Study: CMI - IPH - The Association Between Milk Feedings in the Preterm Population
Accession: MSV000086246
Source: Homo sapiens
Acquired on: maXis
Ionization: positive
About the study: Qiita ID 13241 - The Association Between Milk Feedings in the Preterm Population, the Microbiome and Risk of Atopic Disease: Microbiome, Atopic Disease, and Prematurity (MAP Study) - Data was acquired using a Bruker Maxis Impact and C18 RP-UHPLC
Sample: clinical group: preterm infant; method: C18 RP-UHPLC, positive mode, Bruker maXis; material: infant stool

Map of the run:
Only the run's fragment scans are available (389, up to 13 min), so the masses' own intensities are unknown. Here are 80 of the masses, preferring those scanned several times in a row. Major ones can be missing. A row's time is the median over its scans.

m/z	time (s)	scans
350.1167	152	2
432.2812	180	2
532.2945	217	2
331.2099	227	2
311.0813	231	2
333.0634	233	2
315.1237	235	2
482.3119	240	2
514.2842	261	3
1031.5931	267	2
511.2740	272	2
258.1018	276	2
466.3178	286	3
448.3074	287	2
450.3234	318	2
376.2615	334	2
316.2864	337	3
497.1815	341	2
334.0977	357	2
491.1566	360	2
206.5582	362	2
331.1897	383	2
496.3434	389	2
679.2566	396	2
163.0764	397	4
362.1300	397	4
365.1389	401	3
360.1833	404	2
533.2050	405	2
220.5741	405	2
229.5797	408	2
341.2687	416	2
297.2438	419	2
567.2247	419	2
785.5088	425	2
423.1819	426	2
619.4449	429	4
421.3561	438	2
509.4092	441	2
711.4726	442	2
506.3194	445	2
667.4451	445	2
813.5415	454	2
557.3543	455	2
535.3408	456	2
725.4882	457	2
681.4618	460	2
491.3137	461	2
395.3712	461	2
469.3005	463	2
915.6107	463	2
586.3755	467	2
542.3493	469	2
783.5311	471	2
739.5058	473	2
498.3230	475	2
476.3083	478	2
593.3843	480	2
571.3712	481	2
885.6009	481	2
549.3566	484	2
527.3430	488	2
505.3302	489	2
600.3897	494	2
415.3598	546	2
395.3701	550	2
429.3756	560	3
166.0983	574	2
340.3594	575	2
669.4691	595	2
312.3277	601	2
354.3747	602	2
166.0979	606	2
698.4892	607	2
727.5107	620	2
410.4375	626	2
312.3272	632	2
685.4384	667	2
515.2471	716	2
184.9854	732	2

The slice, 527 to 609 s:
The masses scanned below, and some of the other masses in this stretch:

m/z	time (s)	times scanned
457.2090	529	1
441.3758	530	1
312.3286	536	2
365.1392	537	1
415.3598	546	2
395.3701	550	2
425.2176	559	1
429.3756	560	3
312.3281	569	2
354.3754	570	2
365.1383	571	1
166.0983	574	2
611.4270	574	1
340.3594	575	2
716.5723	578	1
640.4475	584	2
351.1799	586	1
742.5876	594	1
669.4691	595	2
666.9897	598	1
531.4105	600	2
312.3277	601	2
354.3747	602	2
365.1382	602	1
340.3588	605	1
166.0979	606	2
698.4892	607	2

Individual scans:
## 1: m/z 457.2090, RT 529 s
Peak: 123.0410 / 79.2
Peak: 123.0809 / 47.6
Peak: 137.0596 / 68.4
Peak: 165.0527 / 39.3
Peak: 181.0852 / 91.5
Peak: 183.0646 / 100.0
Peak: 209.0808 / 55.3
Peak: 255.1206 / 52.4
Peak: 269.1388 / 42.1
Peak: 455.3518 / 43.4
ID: Small ions: 123.0809 C8H11O+. Ranked ion formulas (unconfirmed): C23H29N4O6+, score 0.10. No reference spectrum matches.

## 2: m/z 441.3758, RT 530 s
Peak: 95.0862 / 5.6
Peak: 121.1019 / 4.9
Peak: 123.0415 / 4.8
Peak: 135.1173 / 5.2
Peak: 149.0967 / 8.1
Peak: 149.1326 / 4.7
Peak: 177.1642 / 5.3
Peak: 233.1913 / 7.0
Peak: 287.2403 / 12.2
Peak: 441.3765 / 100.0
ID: Small ions: 149.1326 C11H17+, 149.0967 C10H13O+, 135.1173 C10H15+, 121.1019 C9H13+, 95.0862 C7H11+. No formula scored well. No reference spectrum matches.

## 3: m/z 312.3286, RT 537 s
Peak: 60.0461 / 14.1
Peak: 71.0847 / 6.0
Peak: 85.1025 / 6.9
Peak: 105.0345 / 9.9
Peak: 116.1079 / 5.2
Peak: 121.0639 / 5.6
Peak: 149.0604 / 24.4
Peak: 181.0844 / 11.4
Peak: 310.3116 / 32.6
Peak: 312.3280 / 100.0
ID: Ion formula probably C20H42NO+.

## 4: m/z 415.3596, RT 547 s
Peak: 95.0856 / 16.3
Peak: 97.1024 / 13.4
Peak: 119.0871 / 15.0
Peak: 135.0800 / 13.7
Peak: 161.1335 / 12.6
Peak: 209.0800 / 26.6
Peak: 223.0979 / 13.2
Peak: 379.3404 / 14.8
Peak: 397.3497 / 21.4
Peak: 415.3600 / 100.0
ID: Ion formula probably C28H47O2+.

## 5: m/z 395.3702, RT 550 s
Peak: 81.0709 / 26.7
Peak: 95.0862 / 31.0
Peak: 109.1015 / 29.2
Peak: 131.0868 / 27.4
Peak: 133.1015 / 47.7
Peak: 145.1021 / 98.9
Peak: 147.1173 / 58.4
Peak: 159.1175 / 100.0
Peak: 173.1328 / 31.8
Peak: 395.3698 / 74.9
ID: Likely formula C29H50O2 ([M+H-2H2O]+, ion C29H47+). Class: Steroids and steroid derivatives.
Peaks: 81.0709 C6H9+ | 95.0862 C7H11+ | 109.1015 C8H13+ | 133.1015 C10H13+ | 145.1021 C11H13+ | 147.1173 C11H15+ | 159.1175 C12H15+ | 173.1328 C13H17+ | 395.3698 precursor

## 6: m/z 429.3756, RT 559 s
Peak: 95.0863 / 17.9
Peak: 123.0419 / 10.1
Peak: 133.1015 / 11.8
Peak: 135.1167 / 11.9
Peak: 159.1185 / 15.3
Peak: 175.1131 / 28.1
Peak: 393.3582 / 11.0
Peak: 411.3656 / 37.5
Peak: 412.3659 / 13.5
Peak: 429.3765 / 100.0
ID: Mass differences fit H2O to 411.3656. Small ions: 135.1167 C10H15+, 133.1015 C10H13+, 95.0863 C7H11+. No formula scored well. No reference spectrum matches.

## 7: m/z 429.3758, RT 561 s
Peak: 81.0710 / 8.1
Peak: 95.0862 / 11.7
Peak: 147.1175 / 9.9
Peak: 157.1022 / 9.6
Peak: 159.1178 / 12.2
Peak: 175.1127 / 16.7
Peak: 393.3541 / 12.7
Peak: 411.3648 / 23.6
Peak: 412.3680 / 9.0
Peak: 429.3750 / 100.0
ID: Tentatively CCC(CCC(C)C1CCC2C3C(=O)C=C4CC(O)CCC4(C)C3CCC12C)C(C)C or a related isomer (C29H48O2, [M+H]+). Class: Steroids and steroid derivatives.
Candidates for C29H48O2 [M+H]+, with the chance of each: CCC(CCC(C)C1CCC2C3C(=O)C=C4CC(O)CCC4(C)C3CCC12C)C(C)C, p=24% | 6alpha-hydroxystigmast-4-en-3-one, CCC(CCC(C)C1CCC2C3CC(O)C4=CC(=O)CCC4(C)C3CCC12C)C(C)C, p=10% | CCC(CCC(C)C1CCC2C3C(C=O)=C4CC(O)CCC4(C)C3CCC12C)C(C)C, p=5% | other, p=61%
Peaks: 95.0862 C7H11+ | 147.1175 C11H15+ | 157.1022 C12H13+ | 159.1178 C12H15+ | 175.1127 C12H15O+ | 393.3541 C29H45+ loss of 2 H2O | 411.3648 C29H47O+ loss of H2O | 429.3750 precursor

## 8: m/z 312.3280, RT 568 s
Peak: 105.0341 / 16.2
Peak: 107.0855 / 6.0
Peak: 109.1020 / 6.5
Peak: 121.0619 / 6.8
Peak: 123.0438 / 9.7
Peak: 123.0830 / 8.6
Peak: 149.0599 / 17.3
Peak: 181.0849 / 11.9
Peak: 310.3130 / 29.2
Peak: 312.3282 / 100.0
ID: Ion formula probably C20H42NO+. A better scan would help confirm this.

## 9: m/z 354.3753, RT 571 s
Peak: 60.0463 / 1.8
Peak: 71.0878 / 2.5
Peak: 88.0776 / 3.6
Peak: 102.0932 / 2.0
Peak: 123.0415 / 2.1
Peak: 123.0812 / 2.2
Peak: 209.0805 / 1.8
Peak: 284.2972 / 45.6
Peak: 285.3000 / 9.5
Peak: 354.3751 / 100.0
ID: The ion is C23H48NO+. A better scan would help confirm this.

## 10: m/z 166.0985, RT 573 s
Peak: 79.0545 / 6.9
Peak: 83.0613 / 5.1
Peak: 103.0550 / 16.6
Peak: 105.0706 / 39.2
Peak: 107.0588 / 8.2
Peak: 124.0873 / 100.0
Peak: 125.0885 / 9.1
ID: Ion formula probably C8H12N3O+.
Peaks: 79.0545 C6H7+ loss of C2H5N3O | 83.0613 C4H7N2+ loss of C4H5NO | 124.0873 C6H10N3+ loss of C2H2O

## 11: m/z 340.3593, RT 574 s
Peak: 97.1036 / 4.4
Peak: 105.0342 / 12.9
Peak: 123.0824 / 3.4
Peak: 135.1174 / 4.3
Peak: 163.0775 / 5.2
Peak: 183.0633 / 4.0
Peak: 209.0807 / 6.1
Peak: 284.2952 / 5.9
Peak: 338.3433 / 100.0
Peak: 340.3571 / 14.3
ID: The ion is C22H46NO+.

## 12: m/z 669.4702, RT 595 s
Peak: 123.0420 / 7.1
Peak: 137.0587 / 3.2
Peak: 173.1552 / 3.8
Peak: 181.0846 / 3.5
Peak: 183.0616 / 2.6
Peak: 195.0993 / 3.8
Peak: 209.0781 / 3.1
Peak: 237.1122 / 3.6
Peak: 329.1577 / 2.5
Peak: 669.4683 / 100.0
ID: No formula scored well. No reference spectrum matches.

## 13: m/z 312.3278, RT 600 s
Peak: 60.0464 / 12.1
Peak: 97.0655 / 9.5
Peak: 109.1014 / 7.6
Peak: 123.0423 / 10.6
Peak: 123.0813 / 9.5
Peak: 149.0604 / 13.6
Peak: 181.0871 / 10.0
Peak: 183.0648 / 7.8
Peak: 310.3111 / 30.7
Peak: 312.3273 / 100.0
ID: Ion formula probably C20H42NO+.

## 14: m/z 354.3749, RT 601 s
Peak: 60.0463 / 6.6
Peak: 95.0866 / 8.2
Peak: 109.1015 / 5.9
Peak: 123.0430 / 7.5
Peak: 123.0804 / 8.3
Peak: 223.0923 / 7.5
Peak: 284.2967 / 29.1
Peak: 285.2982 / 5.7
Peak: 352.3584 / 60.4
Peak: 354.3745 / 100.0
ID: Ion formula probably C23H48NO+.

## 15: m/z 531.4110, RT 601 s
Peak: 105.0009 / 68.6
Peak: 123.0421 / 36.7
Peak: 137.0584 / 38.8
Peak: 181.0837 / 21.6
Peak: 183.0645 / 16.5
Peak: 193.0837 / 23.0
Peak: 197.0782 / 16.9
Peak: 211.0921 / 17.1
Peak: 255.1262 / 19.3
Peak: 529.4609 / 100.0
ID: The ion is C30H59O5S+. A better scan would help confirm this.

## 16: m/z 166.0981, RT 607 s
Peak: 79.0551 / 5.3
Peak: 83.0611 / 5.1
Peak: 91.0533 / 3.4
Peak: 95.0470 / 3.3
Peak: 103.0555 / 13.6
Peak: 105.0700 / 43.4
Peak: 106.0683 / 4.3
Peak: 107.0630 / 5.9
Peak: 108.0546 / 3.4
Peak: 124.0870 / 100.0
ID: Ion formula probably C8H12N3O+.
Peaks: 79.0551 C6H7+ loss of C2H5N3O | 83.0611 C4H7N2+ loss of C4H5NO | 124.0870 C6H10N3+ loss of C2H2O

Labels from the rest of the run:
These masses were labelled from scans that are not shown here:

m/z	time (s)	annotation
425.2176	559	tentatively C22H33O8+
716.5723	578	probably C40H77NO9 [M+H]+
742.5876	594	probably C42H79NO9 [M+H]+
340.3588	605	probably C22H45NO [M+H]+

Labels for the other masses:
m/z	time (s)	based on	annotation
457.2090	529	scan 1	unassigned
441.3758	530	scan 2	unassigned
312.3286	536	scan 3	tentatively C20H42NO+
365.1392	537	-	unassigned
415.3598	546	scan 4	tentatively C28H47O2+
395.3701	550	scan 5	probably C29H50O2 [M+H-2H2O]+
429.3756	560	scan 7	tentatively CCC(CCC(C)C1CCC2C3C(=O)C=C4CC(O)CCC4(C)C3CCC12C)C(C)C or an isomer, C29H48O2 [M+H]+
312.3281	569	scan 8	tentatively C20H42NO+
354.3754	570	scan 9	probably C23H48NO+
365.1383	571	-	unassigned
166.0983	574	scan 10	tentatively C8H12N3O+
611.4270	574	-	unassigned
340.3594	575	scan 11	probably C22H46NO+
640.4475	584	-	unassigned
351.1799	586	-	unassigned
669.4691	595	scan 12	unassigned
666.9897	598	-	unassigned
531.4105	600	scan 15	probably C30H59O5S+
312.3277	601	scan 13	tentatively C20H42NO+
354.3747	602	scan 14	tentatively C23H48NO+
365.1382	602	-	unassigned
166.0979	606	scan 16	tentatively C8H12N3O+
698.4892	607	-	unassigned